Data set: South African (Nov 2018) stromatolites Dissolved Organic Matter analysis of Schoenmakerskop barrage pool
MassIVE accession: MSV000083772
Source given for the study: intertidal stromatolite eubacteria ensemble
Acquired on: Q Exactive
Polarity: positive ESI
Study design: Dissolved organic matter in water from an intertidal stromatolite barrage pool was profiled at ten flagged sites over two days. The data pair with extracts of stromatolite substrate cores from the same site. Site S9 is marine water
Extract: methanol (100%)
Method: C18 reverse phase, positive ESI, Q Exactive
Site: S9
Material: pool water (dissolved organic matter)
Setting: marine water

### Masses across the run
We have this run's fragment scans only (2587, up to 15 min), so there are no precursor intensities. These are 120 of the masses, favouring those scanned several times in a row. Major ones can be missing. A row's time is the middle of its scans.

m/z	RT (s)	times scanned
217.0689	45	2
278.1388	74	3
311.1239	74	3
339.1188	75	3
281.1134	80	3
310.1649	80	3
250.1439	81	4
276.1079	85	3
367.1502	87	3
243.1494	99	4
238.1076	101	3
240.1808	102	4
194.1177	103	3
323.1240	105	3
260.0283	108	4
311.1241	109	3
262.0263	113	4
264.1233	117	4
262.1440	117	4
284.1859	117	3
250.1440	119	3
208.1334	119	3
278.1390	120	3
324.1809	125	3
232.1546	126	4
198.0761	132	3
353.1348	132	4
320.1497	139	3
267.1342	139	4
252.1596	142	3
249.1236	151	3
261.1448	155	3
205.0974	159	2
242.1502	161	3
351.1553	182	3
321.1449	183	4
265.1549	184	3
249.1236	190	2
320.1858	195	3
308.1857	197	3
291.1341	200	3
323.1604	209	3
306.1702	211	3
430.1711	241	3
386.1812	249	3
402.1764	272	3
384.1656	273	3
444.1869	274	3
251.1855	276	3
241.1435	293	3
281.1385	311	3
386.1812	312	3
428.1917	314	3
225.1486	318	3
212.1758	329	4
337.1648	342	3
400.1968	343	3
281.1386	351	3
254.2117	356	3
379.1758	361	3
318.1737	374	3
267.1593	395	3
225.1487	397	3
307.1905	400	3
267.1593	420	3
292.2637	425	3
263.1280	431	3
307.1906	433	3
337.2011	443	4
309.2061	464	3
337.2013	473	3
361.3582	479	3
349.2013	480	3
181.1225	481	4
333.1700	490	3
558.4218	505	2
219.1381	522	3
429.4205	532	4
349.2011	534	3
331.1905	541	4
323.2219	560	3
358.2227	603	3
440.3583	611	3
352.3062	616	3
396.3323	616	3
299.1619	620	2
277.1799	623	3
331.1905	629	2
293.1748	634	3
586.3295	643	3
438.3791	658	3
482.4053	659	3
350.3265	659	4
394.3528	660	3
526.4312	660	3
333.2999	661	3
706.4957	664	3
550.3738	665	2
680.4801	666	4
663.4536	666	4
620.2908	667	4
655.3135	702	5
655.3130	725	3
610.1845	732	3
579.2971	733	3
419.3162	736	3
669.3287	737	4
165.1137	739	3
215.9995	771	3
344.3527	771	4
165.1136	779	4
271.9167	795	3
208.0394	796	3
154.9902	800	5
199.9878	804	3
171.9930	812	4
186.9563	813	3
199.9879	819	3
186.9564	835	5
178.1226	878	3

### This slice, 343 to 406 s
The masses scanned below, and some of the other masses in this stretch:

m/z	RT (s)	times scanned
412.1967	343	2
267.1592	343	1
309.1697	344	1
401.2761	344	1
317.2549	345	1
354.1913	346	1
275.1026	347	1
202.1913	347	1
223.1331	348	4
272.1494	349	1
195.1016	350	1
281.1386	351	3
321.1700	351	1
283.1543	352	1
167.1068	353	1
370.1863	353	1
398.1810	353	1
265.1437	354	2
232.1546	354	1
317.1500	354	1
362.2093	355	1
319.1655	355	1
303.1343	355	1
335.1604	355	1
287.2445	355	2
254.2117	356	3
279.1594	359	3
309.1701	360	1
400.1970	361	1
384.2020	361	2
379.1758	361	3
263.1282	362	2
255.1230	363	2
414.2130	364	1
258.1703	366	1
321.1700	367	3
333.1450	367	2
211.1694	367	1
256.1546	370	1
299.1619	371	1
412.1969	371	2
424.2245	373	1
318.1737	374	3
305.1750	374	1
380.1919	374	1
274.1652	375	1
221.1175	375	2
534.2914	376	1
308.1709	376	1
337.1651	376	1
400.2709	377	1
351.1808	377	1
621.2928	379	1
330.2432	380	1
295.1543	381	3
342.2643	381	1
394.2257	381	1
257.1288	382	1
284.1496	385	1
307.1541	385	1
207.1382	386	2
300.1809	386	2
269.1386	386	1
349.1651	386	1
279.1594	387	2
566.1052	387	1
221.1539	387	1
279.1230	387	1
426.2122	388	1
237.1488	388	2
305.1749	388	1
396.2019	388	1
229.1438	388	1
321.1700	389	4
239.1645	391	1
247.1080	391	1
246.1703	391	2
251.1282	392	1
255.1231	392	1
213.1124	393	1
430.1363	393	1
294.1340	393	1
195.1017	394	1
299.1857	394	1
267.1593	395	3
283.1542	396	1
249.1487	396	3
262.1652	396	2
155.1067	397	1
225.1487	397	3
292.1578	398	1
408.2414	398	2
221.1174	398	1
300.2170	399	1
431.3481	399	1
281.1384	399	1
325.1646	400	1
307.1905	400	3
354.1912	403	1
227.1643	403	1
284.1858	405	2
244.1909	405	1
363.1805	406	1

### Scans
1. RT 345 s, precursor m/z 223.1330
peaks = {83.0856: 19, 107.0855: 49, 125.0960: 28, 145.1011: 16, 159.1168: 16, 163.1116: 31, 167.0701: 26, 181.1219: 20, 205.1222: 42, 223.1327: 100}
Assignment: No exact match. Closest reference: 2-(6-hydroxy-6-methyloctyl)-2H-furan-5-one, CCC(C)(O)CCCCCC1C=CC(=O)O1 ([M+H-H2O]+ 209.1536), shifted by +13.9793 (+O -H2). Ion formula C13H19O3+. The link is tentative.
Peaks: 83.0856 C6H11+ (C7H8O3 lost); 107.0855 C8H11+ (C5H8O3 lost); 125.0960 C8H13O+ (C5H6O2 lost); 145.1011 C11H13+ (C2H6O3 lost); 163.1116 C11H15O+ (C2H4O2 lost); 167.0701 C9H11O3+ (C4H8 lost); 205.1222 C13H17O2+ (H2O lost); 223.1327 C13H19O3+ (precursor)

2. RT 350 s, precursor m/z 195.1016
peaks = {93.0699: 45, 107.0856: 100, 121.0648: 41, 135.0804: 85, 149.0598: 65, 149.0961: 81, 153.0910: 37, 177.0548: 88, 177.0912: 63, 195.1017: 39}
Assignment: The ion is C11H15O3+. Estimated probability 1.00.
Peaks: 93.0699 C7H9+ (C4H6O3 lost); 107.0856 C8H11+ (C3H4O3 lost); 121.0648 C8H9O+ (C3H6O2 lost); 135.0804 C9H11O+ (C2H4O2 lost); 149.0598 C9H9O2+ (C2H6O lost); 149.0961 C10H13O+ (CH2O2 lost); 153.0910 C9H13O2+ (C2H2O lost); 177.0912 C11H13O2+ (H2O lost); 195.1017 C11H15O3+ (precursor)

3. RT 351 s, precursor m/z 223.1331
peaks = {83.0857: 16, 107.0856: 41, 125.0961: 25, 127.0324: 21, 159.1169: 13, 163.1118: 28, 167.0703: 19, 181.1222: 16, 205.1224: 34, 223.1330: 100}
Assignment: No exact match. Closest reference: 2-(6-hydroxy-6-methyloctyl)-2H-furan-5-one, CCC(C)(O)CCCCCC1C=CC(=O)O1 ([M+H-H2O]+ 209.1536), shifted by +13.9793 (+O -H2). Ion formula C13H19O3+. The formula is firmer than the structure.
Peaks: 83.0857 C6H11+ (C7H8O3 lost); 107.0856 C8H11+ (C5H8O3 lost); 125.0961 C8H13O+ (C5H6O2 lost); 163.1118 C11H15O+ (C2H4O2 lost); 167.0703 C9H11O3+ (C4H8 lost); 205.1224 C13H17O2+ (H2O lost); 223.1330 C13H19O3+ (precursor)

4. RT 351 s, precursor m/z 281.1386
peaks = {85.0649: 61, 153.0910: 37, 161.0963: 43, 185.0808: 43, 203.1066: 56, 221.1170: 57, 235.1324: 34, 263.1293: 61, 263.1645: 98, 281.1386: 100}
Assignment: The ion is C15H21O5+. Estimated probability 1.00.
Peaks: 85.0649 C5H9O+ (C10H12O4 lost); 153.0910 C9H13O2+ (C6H8O3 lost); 161.0963 C11H13O+ (C4H8O4 lost); 185.0808 C9H13O4+ (C6H8O lost); 203.1066 C13H15O2+ (C2H6O3 lost); 221.1170 C13H17O3+ (C2H4O2 lost); 235.1324 C14H19O3+ (CH2O2 lost); 281.1386 C15H21O5+ (precursor)

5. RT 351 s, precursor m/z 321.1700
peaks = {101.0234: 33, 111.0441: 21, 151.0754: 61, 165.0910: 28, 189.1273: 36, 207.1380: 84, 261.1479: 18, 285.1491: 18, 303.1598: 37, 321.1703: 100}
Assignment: The ion is C18H25O5+. Estimated probability 0.99.
Peaks: 101.0234 C4H5O3+; 111.0441 C6H7O2+; 151.0754 C9H11O2+ (C9H14O3 lost); 165.0910 C10H13O2+ (C8H12O3 lost); 189.1273 C13H17O+ (C5H8O4 lost); 207.1380 C13H19O2+ (C5H6O3 lost); 261.1479 C16H21O3+ (C2H4O2 lost); 285.1491 C18H21O3+ (2 H2O lost); 303.1598 C18H23O4+ (H2O lost); 321.1703 C18H25O5+ (precursor)

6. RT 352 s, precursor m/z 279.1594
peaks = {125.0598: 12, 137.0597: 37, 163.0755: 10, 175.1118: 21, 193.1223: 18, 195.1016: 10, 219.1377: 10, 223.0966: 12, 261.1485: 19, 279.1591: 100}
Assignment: The ion is C16H23O4+. Estimated probability 1.00.
Peaks: 125.0598 C7H9O2+ (C9H14O2 lost); 137.0597 C8H9O2+ (C8H14O2 lost); 163.0755 C10H11O2+ (C6H12O2 lost); 175.1118 C12H15O+ (C4H8O3 lost); 193.1223 C12H17O2+ (C4H6O2 lost); 195.1016 C11H15O3+ (C5H8O lost); 219.1377 C14H19O2+ (C2H4O2 lost); 223.0966 C12H15O4+ (C4H8 lost); 261.1485 C16H21O3+ (H2O lost); 279.1591 C16H23O4+ (precursor)

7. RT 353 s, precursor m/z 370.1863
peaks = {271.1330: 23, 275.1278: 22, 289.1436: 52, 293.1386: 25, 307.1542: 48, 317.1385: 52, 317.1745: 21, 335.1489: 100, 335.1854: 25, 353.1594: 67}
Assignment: Ion C18H28NO7+, likely [M+NH4]+ of C18H24O7; structure open. Estimated probability 0.96.
Peaks: 271.1330 C17H19O3+; 275.1278 C16H19O4+; 289.1436 C17H21O4+; 293.1386 C16H21O5+ (C2H7NO2 lost); 307.1542 C17H23O5+ (CH5NO2 lost); 317.1385 C18H21O5+ (2 H2O + NH3 lost); 335.1489 C18H23O6+ (H2O + NH3 lost); 353.1594 C18H25O7+ (NH3 lost)

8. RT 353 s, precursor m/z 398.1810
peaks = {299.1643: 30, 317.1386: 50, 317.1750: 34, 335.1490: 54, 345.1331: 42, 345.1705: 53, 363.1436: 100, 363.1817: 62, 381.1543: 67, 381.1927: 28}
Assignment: Ion C19H28NO8+, likely [M+NH4]+ of C19H24O8; structure open. Estimated probability 0.97.
Peaks: 317.1386 C18H21O5+; 335.1490 C18H23O6+ (CH5NO2 lost); 345.1331 C19H21O6+ (2 H2O + NH3 lost); 363.1436 C19H23O7+ (H2O + NH3 lost); 381.1543 C19H25O8+ (NH3 lost)

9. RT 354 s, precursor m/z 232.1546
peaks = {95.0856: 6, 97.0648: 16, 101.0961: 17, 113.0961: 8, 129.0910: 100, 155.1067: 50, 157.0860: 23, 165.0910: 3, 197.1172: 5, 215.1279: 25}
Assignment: The ion is C11H22NO4+. Estimated probability 1.00.
Peaks: 95.0856 C7H11+ (C4H11NO4 lost); 97.0648 C6H9O+ (C5H13NO3 lost); 101.0961 C6H13O+ (C5H9NO3 lost); 113.0961 C7H13O+ (C4H9NO3 lost); 129.0910 C7H13O2+ (C4H9NO2 lost); 155.1067 C9H15O2+ (C2H7NO2 lost); 157.0860 C8H13O3+ (C3H9NO lost); 197.1172 C11H17O3+ (H2O + NH3 lost); 215.1279 C11H19O4+ (NH3 lost)

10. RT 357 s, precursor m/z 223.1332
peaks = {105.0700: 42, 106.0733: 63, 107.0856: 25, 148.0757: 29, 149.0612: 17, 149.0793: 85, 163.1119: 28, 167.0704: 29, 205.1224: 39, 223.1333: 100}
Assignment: Ion C13H19O3+, likely [M+H]+ of C13H18O3; structure open. Estimated probability 0.81.
Peaks: 105.0700 C8H9+ (C5H10O3 lost); 107.0856 C8H11+ (C5H8O3 lost); 163.1119 C11H15O+ (C2H4O2 lost); 167.0704 C9H11O3+ (C4H8 lost); 205.1224 C13H17O2+ (H2O lost); 223.1333 C13H19O3+ (precursor)

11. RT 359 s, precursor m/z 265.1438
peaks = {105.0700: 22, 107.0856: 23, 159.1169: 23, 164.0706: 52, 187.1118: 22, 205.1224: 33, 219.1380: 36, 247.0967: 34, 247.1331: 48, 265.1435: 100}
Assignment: The ion is C15H21O4+. Estimated probability 1.00.
Peaks: 105.0700 C8H9+ (C7H12O4 lost); 107.0856 C8H11+ (C7H10O4 lost); 159.1169 C12H15+ (C3H6O4 lost); 187.1118 C13H15O+ (C2H6O3 lost); 205.1224 C13H17O2+ (C2H4O2 lost); 219.1380 C14H19O2+ (CH2O2 lost); 247.1331 C15H19O3+ (H2O lost); 265.1435 C15H21O4+ (precursor)
Possible structures (probability): artemisinin, CC1CCC2C(C)C(=O)OC3OC4(C)CCC1C32OO4 as [M+H-H2O]+ (0.45); CC1=C2CC3OC3(C)CCC3OC3(C)CC2OC1=O as [M+H]+ (0.05); other (0.50)

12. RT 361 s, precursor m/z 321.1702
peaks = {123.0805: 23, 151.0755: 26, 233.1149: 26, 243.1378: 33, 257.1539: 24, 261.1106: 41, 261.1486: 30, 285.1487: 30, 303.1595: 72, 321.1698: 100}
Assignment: Ion C18H25O5+, likely [M+H]+ of C18H24O5; structure open. Estimated probability 0.85.
Peaks: 123.0805 C8H11O+ (C10H14O4 lost); 151.0755 C9H11O2+ (C9H14O3 lost); 243.1378 C16H19O2+ (C2H6O3 lost); 257.1539 C17H21O2+ (CH2O2 + H2O lost); 261.1486 C16H21O3+ (C2H4O2 lost); 285.1487 C18H21O3+ (2 H2O lost); 303.1595 C18H23O4+ (H2O lost); 321.1698 C18H25O5+ (precursor)

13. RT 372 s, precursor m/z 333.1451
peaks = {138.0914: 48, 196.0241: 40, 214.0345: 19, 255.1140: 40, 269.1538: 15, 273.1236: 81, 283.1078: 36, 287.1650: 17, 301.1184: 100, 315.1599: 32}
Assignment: Best ion formula, uncertain: C17H21N2O5+. This scan alone may not settle the call. Estimated probability 0.81.
Peaks: 138.0914 C8H12NO+ (C9H9NO4 lost); 196.0241 C8H6NO5+ (C9H15N lost); 273.1236 C15H17N2O3+ (C2H4O2 lost); 283.1078 C16H15N2O3+; 301.1184 C16H17N2O4+ (CH4O lost)

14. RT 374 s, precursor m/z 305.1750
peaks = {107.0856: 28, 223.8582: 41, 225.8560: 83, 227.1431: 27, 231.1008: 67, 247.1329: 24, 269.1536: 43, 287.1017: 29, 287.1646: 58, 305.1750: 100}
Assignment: The ion is C18H25O4+. Estimated probability 1.00.
Peaks: 107.0856 C8H11+ (C10H14O4 lost); 227.1431 C16H19O+ (C2H6O3 lost); 231.1008 C14H15O3+ (C4H10O lost); 247.1329 C15H19O3+ (C3H6O lost); 269.1536 C18H21O2+ (2 H2O lost); 287.1646 C18H23O3+ (H2O lost); 305.1750 C18H25O4+ (precursor)

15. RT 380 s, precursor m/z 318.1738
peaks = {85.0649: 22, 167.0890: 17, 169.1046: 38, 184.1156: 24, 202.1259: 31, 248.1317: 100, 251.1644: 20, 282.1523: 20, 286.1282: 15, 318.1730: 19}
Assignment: Ion C15H28NO4S+, likely [M+H]+ of C15H27NO4S; structure open. Estimated probability 0.80. Class: Carboxylic acids and derivatives.
Peaks: 85.0649 C5H9O+; 167.0890 C10H15S+ (C5H13NO4 lost); 169.1046 C10H17S+ (C5H11NO4 lost); 184.1156 C10H18NS+ (C5H10O4 lost); 202.1259 C10H20NOS+ (C5H8O3 lost); 248.1317 C11H22NO3S+ (C4H6O lost); 251.1644 C15H23O3+; 282.1523 C15H24NO2S+ (2 H2O lost); 318.1730 C15H28NO4S+ (precursor)

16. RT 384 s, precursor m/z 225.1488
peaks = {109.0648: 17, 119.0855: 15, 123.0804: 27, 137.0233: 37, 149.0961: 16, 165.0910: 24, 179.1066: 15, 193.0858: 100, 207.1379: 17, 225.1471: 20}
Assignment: Ion C13H21O3+, likely [M+H]+ of C13H20O3; structure open. Estimated probability 0.83.
Peaks: 109.0648 C7H9O+ (C6H12O2 lost); 119.0855 C9H11+ (C4H10O3 lost); 123.0804 C8H11O+ (C5H10O2 lost); 149.0961 C10H13O+ (C3H8O2 lost); 165.0910 C10H13O2+ (C3H8O lost); 179.1066 C11H15O2+ (C2H6O lost); 207.1379 C13H19O2+ (H2O lost); 225.1471 C13H21O3+ (precursor)

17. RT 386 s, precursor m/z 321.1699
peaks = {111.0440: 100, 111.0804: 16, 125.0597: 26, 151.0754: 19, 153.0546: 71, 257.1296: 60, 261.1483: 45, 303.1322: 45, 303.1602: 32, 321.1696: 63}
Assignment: The ion is C18H25O5+. Estimated probability 0.99.
Peaks: 111.0440 C6H7O2+; 111.0804 C7H11O+; 125.0597 C7H9O2+ (C11H16O3 lost); 151.0754 C9H11O2+ (C9H14O3 lost); 153.0546 C8H9O3+ (C10H16O2 lost); 261.1483 C16H21O3+ (C2H4O2 lost); 321.1696 C18H25O5+ (precursor)

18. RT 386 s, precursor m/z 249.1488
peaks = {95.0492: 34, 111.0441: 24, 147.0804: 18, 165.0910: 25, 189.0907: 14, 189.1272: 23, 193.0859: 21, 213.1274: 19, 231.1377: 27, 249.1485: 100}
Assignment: The ion is C15H21O3+. Estimated probability 1.00.
Peaks: 95.0492 C6H7O+ (C9H14O2 lost); 111.0441 C6H7O2+ (C9H14O lost); 147.0804 C10H11O+ (C5H10O2 lost); 165.0910 C10H13O2+ (C5H8O lost); 189.0907 C12H13O2+ (C3H8O lost); 189.1272 C13H17O+ (C2H4O2 lost); 193.0859 C11H13O3+ (C4H8 lost); 213.1274 C15H17O+ (2 H2O lost); 231.1377 C15H19O2+ (H2O lost); 249.1485 C15H21O3+ (precursor)

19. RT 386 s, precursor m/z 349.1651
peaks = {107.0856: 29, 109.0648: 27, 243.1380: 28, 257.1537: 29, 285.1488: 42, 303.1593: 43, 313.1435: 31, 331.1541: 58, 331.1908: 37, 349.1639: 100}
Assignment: The ion is C19H25O6+. Estimated probability 1.00.
Peaks: 107.0856 C8H11+; 109.0648 C7H9O+; 243.1380 C16H19O2+ (C3H6O4 lost); 257.1537 C17H21O2+ (C2H4O4 lost); 285.1488 C18H21O3+ (CH2O2 + H2O lost); 303.1593 C18H23O4+ (CH2O2 lost); 313.1435 C19H21O4+ (2 H2O lost); 331.1541 C19H23O5+ (H2O lost); 349.1639 C19H25O6+ (precursor)

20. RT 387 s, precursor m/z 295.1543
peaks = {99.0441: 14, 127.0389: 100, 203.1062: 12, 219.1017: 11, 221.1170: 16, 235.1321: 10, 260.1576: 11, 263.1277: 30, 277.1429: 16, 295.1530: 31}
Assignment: Ion C16H23O5+, likely [M+H]+ of C16H22O5; structure open. Estimated probability 0.91.
Peaks: 99.0441 C5H7O2+ (C11H16O3 lost); 127.0389 C6H7O3+ (C10H16O2 lost); 203.1062 C13H15O2+ (C3H8O3 lost); 219.1017 C13H15O3+ (C3H8O2 lost); 221.1170 C13H17O3+ (C3H6O2 lost); 235.1321 C14H19O3+ (C2H4O2 lost); 263.1277 C15H19O4+ (CH4O lost); 277.1429 C16H21O4+ (H2O lost); 295.1530 C16H23O5+ (precursor)

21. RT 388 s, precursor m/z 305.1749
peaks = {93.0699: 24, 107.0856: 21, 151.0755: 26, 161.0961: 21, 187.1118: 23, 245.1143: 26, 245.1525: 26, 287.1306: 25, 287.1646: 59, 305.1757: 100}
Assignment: Losses from the precursor: H2O to 287.1646, C2H4O2 to 245.1525. Low-mass fragments fit 151.0755 C9H11O2+, 107.0856 C8H11+, 93.0699 C7H9+. No confident formula. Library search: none.

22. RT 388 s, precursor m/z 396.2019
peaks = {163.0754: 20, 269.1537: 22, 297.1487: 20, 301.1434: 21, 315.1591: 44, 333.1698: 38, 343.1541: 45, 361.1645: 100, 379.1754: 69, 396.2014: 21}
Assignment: Ion C20H30NO7+, likely [M+NH4]+ of C20H26O7; structure open. Estimated probability 0.95.
Peaks: 163.0754 C10H11O2+; 269.1537 C18H21O2+; 297.1487 C19H21O3+; 301.1434 C18H21O4+; 315.1591 C19H23O4+; 333.1698 C19H25O5+ (CH5NO2 lost); 343.1541 C20H23O5+ (2 H2O + NH3 lost); 361.1645 C20H25O6+ (H2O + NH3 lost); 379.1754 C20H27O7+ (NH3 lost); 396.2014 C20H30NO7+ (precursor)

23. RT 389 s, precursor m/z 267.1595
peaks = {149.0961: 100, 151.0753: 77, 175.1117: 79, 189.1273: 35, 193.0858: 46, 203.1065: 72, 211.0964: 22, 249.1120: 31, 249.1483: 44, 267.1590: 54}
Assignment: The ion is C15H23O4+. Estimated probability 1.00.
Peaks: 149.0961 C10H13O+ (C5H10O3 lost); 151.0753 C9H11O2+ (C6H12O2 lost); 175.1117 C12H15O+ (C3H8O3 lost); 189.1273 C13H17O+ (C2H6O3 lost); 193.0858 C11H13O3+ (C4H10O lost); 203.1065 C13H15O2+; 211.0964 C11H15O4+ (C4H8 lost); 249.1483 C15H21O3+ (H2O lost); 267.1590 C15H23O4+ (precursor)

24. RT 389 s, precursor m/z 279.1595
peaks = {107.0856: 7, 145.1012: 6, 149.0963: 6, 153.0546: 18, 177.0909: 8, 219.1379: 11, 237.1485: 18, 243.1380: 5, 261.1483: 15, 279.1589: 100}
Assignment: The ion is C16H23O4+. Estimated probability 1.00.
Peaks: 107.0856 C8H11+ (C8H12O4 lost); 145.1012 C11H13+ (C5H10O4 lost); 149.0963 C10H13O+ (C6H10O3 lost); 153.0546 C8H9O3+ (C8H14O lost); 177.0909 C11H13O2+ (C5H10O2 lost); 219.1379 C14H19O2+ (C2H4O2 lost); 237.1485 C14H21O3+ (C2H2O lost); 243.1380 C16H19O2+ (2 H2O lost); 261.1483 C16H21O3+ (H2O lost); 279.1589 C16H23O4+ (precursor)

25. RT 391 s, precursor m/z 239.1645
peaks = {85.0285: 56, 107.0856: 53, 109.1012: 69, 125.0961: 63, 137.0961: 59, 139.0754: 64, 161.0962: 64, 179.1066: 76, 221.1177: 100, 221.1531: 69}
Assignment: The ion is C14H23O3+. Estimated probability 0.99.
Peaks: 85.0285 C4H5O2+ (C10H18O lost); 107.0856 C8H11+ (C6H12O3 lost); 109.1012 C8H13+ (C6H10O3 lost); 125.0961 C8H13O+ (C6H10O2 lost); 137.0961 C9H13O+ (C5H10O2 lost); 139.0754 C8H11O2+ (C6H12O lost); 161.0962 C11H13O+; 179.1066 C11H15O2+ (C3H8O lost); 221.1531 C14H21O2+ (H2O lost)

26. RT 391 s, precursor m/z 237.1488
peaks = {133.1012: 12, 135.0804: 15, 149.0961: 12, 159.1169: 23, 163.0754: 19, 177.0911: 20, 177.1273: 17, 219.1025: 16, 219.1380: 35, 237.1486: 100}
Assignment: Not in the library, but it fragments like parthenolide (C=C1C(=O)OC2C1CCC(C)=CCCC1(C)OC21) offset by -12.0000 = -C. That gives C14H20O3 ([M+H]+). The formula is firmer than the structure.
Peaks: 133.1012 C10H13+ (C4H8O3 lost); 135.0804 C9H11O+ (C5H10O2 lost); 149.0961 C10H13O+ (C4H8O2 lost); 159.1169 C12H15+ (C2H6O3 lost); 163.0754 C10H11O2+ (C4H10O lost); 177.0911 C11H13O2+ (C3H8O lost); 177.1273 C12H17O+ (C2H4O2 lost); 219.1380 C14H19O2+ (H2O lost); 237.1486 C14H21O3+ (precursor)

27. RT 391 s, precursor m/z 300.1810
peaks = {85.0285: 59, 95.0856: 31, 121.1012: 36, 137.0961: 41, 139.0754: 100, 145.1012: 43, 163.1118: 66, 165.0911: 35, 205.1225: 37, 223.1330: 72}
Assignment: The ion is C15H26NO5+. Estimated probability 1.00.
Peaks: 85.0285 C4H5O2+; 95.0856 C7H11+; 121.1012 C9H13+ (C6H13NO5 lost); 137.0961 C9H13O+ (C6H13NO4 lost); 139.0754 C8H11O2+ (C7H15NO3 lost); 145.1012 C11H13+; 163.1118 C11H15O+ (C4H11NO4 lost); 165.0911 C10H13O2+ (C5H13NO3 lost); 205.1225 C13H17O2+; 223.1330 C13H19O3+ (C2H7NO2 lost)

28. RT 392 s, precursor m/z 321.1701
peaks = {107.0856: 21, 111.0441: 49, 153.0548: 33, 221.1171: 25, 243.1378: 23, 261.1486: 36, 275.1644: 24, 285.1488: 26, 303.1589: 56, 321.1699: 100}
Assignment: The ion is C18H25O5+. Estimated probability 0.99.
Peaks: 107.0856 C8H11+; 111.0441 C6H7O2+; 153.0548 C8H9O3+ (C10H16O2 lost); 221.1171 C13H17O3+ (C5H8O2 lost); 243.1378 C16H19O2+ (C2H6O3 lost); 261.1486 C16H21O3+ (C2H4O2 lost); 275.1644 C17H23O3+ (CH2O2 lost); 285.1488 C18H21O3+ (2 H2O lost); 303.1589 C18H23O4+ (H2O lost); 321.1699 C18H25O5+ (precursor)

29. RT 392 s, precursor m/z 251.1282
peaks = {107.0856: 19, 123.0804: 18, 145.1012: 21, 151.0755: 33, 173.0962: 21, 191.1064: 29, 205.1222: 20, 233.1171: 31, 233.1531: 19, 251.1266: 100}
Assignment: The ion is C14H19O4+. Estimated probability 0.99.
Peaks: 107.0856 C8H11+ (C6H8O4 lost); 123.0804 C8H11O+ (C6H8O3 lost); 145.1012 C11H13+ (C3H6O4 lost); 151.0755 C9H11O2+ (C5H8O2 lost); 173.0962 C12H13O+ (C2H6O3 lost); 191.1064 C12H15O2+ (C2H4O2 lost); 205.1222 C13H17O2+ (CH2O2 lost); 233.1171 C14H17O3+ (H2O lost); 251.1266 C14H19O4+ (precursor)

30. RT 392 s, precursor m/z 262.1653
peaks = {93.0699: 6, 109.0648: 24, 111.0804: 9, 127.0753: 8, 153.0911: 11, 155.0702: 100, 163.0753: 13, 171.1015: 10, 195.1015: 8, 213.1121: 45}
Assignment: Ion C12H24NO5+, likely [M+NH4]+ of C12H20O5; structure open. Estimated probability 0.99.
Peaks: 93.0699 C7H9+; 109.0648 C7H9O+; 111.0804 C7H11O+ (C5H13NO4 lost); 127.0753 C7H11O2+ (C5H13NO3 lost); 153.0911 C9H13O2+; 163.0753 C10H11O2+; 171.1015 C9H15O3+ (C3H9NO2 lost); 195.1015 C11H15O3+; 213.1121 C11H17O4+

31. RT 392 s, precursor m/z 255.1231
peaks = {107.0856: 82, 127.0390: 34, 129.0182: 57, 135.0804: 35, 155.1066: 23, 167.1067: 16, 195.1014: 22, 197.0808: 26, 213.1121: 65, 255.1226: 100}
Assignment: The ion is C13H19O5+. Estimated probability 0.99.
Peaks: 107.0856 C8H11+ (C5H8O5 lost); 127.0390 C6H7O3+ (C7H12O2 lost); 129.0182 C5H5O4+ (C8H14O lost); 135.0804 C9H11O+ (C4H8O4 lost); 155.1066 C9H15O2+ (C4H4O3 lost); 167.1067 C10H15O2+ (C3H4O3 lost); 195.1014 C11H15O3+ (C2H4O2 lost); 197.0808 C10H13O4+ (C3H6O lost); 213.1121 C11H17O4+ (C2H2O lost); 255.1226 C13H19O5+ (precursor)

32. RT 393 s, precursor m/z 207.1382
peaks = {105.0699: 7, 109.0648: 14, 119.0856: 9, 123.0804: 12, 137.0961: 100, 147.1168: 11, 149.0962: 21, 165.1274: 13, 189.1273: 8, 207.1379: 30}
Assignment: The ion is C13H19O2+. Estimated probability 0.99.
Peaks: 105.0699 C8H9+ (C5H10O2 lost); 109.0648 C7H9O+ (C6H10O lost); 119.0856 C9H11+ (C4H8O2 lost); 123.0804 C8H11O+ (C5H8O lost); 137.0961 C9H13O+ (C4H6O lost); 147.1168 C11H15+ (C2H4O2 lost); 149.0962 C10H13O+ (C3H6O lost); 165.1274 C11H17O+ (C2H2O lost); 189.1273 C13H17O+ (H2O lost); 207.1379 C13H19O2+ (precursor)

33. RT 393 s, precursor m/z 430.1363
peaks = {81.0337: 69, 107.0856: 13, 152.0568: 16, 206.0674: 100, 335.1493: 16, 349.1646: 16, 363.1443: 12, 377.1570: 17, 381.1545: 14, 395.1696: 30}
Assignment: Low-mass fragments fit 107.0856 C8H11+, 81.0337 C5H5O+. No confident formula. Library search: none.

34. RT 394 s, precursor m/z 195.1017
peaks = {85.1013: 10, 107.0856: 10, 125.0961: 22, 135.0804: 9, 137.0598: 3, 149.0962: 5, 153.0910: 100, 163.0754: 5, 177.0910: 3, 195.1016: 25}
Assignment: The ion is C11H15O3+. Estimated probability 1.00.
Peaks: 107.0856 C8H11+ (C3H4O3 lost); 125.0961 C8H13O+ (C3H2O2 lost); 135.0804 C9H11O+ (C2H4O2 lost); 149.0962 C10H13O+ (CH2O2 lost); 153.0910 C9H13O2+ (C2H2O lost); 163.0754 C10H11O2+ (CH4O lost); 195.1016 C11H15O3+ (precursor)

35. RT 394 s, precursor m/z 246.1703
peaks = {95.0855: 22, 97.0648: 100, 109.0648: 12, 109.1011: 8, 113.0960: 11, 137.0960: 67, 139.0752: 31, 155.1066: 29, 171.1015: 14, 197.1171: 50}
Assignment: Ion C12H24NO4+, likely [M+NH4]+ of C12H20O4; structure open. Estimated probability 0.93.
Peaks: 95.0855 C7H11+ (C5H13NO4 lost); 97.0648 C6H9O+ (C6H15NO3 lost); 109.0648 C7H9O+; 109.1011 C8H13+ (C4H11NO4 lost); 113.0960 C7H13O+ (C5H11NO3 lost); 137.0960 C9H13O+; 155.1066 C9H15O2+ (C3H9NO2 lost); 171.1015 C9H15O3+ (C3H9NO lost); 197.1171 C11H17O3+

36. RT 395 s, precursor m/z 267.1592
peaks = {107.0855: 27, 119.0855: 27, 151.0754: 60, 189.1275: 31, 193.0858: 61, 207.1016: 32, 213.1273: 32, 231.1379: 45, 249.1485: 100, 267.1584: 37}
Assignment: The ion is C15H23O4+. Estimated probability 1.00.
Peaks: 107.0855 C8H11+ (C7H12O4 lost); 119.0855 C9H11+ (C6H12O4 lost); 151.0754 C9H11O2+ (C6H12O2 lost); 189.1275 C13H17O+ (C2H6O3 lost); 193.0858 C11H13O3+ (C4H10O lost); 207.1016 C12H15O3+ (C3H8O lost); 213.1273 C15H17O+ (3 H2O lost); 231.1379 C15H19O2+ (2 H2O lost); 249.1485 C15H21O3+ (H2O lost); 267.1584 C15H23O4+ (precursor)

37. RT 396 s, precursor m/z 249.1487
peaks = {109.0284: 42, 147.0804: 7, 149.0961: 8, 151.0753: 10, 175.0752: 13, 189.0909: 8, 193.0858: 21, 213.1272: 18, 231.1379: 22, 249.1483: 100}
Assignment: The ion is C15H21O3+. Estimated probability 1.00.
Peaks: 109.0284 C6H5O2+ (C9H16O lost); 147.0804 C10H11O+ (C5H10O2 lost); 149.0961 C10H13O+ (C5H8O2 lost); 151.0753 C9H11O2+ (C6H10O lost); 175.0752 C11H11O2+ (C4H10O lost); 189.0909 C12H13O2+ (C3H8O lost); 193.0858 C11H13O3+ (C4H8 lost); 213.1272 C15H17O+ (2 H2O lost); 231.1379 C15H19O2+ (H2O lost); 249.1483 C15H21O3+ (precursor)

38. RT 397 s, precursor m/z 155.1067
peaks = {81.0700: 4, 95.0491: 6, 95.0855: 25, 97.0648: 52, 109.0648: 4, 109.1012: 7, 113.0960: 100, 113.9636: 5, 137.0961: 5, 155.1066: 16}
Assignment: The ion is C9H15O2+. Estimated probability 1.00.
Peaks: 81.0700 C6H9+ (C3H6O2 lost); 95.0491 C6H7O+ (C3H8O lost); 95.0855 C7H11+ (C2H4O2 lost); 97.0648 C6H9O+ (C3H6O lost); 109.0648 C7H9O+ (C2H6O lost); 109.1012 C8H13+ (CH2O2 lost); 113.0960 C7H13O+ (C2H2O lost); 137.0961 C9H13O+ (H2O lost); 155.1066 C9H15O2+ (precursor)

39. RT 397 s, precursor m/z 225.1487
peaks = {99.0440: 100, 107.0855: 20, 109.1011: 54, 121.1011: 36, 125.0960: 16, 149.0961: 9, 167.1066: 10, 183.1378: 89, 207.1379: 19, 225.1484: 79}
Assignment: The ion is C13H21O3+. Estimated probability 1.00.
Peaks: 99.0440 C5H7O2+ (C8H14O lost); 107.0855 C8H11+ (C5H10O3 lost); 109.1011 C8H13+ (C5H8O3 lost); 121.1011 C9H13+ (C4H8O3 lost); 125.0960 C8H13O+ (C5H8O2 lost); 149.0961 C10H13O+ (C3H8O2 lost); 167.1066 C10H15O2+ (C3H6O lost); 183.1378 C11H19O2+ (C2H2O lost); 207.1379 C13H19O2+ (H2O lost); 225.1484 C13H21O3+ (precursor)

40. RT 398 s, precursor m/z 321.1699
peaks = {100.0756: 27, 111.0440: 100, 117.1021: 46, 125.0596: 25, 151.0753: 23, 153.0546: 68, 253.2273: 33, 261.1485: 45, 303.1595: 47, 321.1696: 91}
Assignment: The ion is C18H25O5+. Estimated probability 0.99.
Peaks: 111.0440 C6H7O2+; 125.0596 C7H9O2+ (C11H16O3 lost); 151.0753 C9H11O2+ (C9H14O3 lost); 153.0546 C8H9O3+ (C10H16O2 lost); 261.1485 C16H21O3+ (C2H4O2 lost); 303.1595 C18H23O4+ (H2O lost); 321.1696 C18H25O5+ (precursor)

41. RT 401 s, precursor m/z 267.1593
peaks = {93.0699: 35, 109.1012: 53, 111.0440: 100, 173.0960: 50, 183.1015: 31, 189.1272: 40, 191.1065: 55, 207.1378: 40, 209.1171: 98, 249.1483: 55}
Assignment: The ion is C15H23O4+. Estimated probability 1.00.
Peaks: 93.0699 C7H9+ (C8H14O4 lost); 109.1012 C8H13+ (C7H10O4 lost); 111.0440 C6H7O2+ (C9H16O2 lost); 173.0960 C12H13O+; 183.1015 C10H15O3+ (C5H8O lost); 189.1272 C13H17O+ (C2H6O3 lost); 191.1065 C12H15O2+ (C3H8O2 lost); 207.1378 C13H19O2+ (C2H4O2 lost); 209.1171 C12H17O3+ (C3H6O lost); 249.1483 C15H21O3+ (H2O lost)

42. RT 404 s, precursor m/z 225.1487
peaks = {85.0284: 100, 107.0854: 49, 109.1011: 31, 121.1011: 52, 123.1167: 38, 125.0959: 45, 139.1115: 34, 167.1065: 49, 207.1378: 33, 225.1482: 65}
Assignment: The ion is C13H21O3+. Estimated probability 1.00.
Peaks: 85.0284 C4H5O2+ (C9H16O lost); 107.0854 C8H11+ (C5H10O3 lost); 109.1011 C8H13+ (C5H8O3 lost); 121.1011 C9H13+ (C4H8O3 lost); 123.1167 C9H15+ (C4H6O3 lost); 125.0959 C8H13O+ (C5H8O2 lost); 139.1115 C9H15O+ (C4H6O2 lost); 167.1065 C10H15O2+ (C3H6O lost); 207.1378 C13H19O2+ (H2O lost); 225.1482 C13H21O3+ (precursor)

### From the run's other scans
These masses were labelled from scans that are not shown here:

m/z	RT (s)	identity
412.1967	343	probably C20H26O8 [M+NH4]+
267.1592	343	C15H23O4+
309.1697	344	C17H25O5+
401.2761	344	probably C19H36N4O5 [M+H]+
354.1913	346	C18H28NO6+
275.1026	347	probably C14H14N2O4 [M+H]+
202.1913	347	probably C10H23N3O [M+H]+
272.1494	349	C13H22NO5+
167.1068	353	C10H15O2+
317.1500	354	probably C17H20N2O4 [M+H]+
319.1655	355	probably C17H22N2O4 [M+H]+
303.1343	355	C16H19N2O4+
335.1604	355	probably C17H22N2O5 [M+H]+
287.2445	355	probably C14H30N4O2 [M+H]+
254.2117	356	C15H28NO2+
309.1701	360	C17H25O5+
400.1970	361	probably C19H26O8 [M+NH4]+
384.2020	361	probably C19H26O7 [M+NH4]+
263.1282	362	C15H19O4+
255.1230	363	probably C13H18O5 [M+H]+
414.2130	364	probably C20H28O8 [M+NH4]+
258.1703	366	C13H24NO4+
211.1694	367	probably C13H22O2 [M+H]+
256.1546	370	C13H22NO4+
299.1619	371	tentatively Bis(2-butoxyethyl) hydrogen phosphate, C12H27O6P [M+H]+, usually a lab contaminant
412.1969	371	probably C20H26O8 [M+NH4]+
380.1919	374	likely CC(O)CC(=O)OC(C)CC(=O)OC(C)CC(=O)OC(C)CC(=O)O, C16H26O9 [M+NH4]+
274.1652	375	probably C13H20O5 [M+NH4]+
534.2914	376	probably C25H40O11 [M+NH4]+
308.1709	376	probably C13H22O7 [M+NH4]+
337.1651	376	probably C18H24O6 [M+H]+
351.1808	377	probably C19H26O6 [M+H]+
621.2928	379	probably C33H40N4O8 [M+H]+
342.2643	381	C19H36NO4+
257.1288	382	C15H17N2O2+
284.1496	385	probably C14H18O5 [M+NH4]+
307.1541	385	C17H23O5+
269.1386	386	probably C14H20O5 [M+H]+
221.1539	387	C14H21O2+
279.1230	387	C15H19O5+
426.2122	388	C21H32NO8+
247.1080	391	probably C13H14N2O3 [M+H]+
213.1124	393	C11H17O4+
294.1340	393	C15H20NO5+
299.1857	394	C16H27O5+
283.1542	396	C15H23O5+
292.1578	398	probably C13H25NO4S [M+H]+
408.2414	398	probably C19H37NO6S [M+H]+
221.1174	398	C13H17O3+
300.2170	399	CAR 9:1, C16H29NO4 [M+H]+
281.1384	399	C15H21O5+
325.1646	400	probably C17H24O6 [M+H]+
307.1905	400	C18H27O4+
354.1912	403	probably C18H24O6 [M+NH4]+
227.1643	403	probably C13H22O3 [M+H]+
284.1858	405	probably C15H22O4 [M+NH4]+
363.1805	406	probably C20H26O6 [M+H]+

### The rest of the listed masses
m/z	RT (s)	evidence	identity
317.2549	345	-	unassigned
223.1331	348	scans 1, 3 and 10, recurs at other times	probably C13H18O3 [M+H]+ (perhaps background, or a peak's tail)
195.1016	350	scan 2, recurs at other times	C11H15O3+ (perhaps background, or a peak's tail)
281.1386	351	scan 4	C15H21O5+
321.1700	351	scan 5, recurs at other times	C18H25O5+ (perhaps background, or a peak's tail)
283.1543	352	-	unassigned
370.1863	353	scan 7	probably C18H24O7 [M+NH4]+
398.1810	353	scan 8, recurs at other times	probably C19H24O8 [M+NH4]+ (perhaps background, or a peak's tail)
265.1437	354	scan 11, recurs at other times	C15H21O4+ (perhaps background, or a peak's tail)
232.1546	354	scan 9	C11H22NO4+
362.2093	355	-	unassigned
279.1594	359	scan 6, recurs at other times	C16H23O4+ (perhaps background, or a peak's tail)
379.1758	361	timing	probably [M+H-H2O]+ of the molecule that gives 414.2130 (C20H28O8)
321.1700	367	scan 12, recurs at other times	probably C18H24O5 [M+H]+ (perhaps background, or a peak's tail)
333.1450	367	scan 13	tentatively C17H21N2O5+
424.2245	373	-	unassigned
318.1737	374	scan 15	probably C15H27NO4S [M+H]+
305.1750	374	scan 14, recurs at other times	C18H25O4+ (perhaps background, or a peak's tail)
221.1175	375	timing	probably [M+H-2H2O]+ of the molecule that gives 274.1652 (C13H20O5)
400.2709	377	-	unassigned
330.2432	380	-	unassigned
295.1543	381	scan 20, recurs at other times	probably C16H22O5 [M+H]+ (perhaps background, or a peak's tail)
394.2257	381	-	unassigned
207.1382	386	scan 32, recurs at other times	C13H19O2+ (perhaps background, or a peak's tail)
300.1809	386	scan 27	C15H26NO5+
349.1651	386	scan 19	C19H25O6+
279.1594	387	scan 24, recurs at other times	C16H23O4+ (perhaps background, or a peak's tail)
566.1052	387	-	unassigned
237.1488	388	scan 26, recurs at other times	probably C14H20O3 [M+H]+ (perhaps background, or a peak's tail)
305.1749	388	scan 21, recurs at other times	unassigned (perhaps background, or a peak's tail)
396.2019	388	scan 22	probably C20H26O7 [M+NH4]+
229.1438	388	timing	probably [M+H]+ of the molecule that gives 246.1703 (C12H20O4)
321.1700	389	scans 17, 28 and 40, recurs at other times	C18H25O5+ (perhaps background, or a peak's tail)
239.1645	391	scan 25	C14H23O3+
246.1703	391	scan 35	probably C12H20O4 [M+NH4]+
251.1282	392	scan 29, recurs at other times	C14H19O4+ (perhaps background, or a peak's tail)
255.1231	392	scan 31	C13H19O5+
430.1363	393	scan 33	unassigned
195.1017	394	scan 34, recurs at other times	C11H15O3+ (perhaps background, or a peak's tail)
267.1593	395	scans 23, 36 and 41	C15H23O4+
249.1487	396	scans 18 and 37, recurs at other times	C15H21O3+ (perhaps background, or a peak's tail)
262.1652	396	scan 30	probably C12H20O5 [M+NH4]+
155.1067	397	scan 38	C9H15O2+
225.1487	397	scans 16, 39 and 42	probably C13H20O3 [M+H]+
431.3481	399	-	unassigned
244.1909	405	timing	probably [M+NH4]+ of the molecule that gives 227.1643 (C13H22O3)

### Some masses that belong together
- At 364 s, 2 masses probably come from one molecule, C20H28O8: 414.2130 [M+NH4]+ and 379.1758 [M+H-H2O]+.
- At 375 s, 2 masses probably come from one molecule, C13H20O5: 274.1652 [M+NH4]+ and 221.1175 [M+H-2H2O]+.
- At 391 s, 2 masses probably come from one molecule, C12H20O4: 246.1703 [M+NH4]+ and 229.1438 [M+H]+.
- At 403 s, 2 masses probably come from one molecule, C13H22O3: 227.1643 [M+H]+ and 244.1909 [M+NH4]+.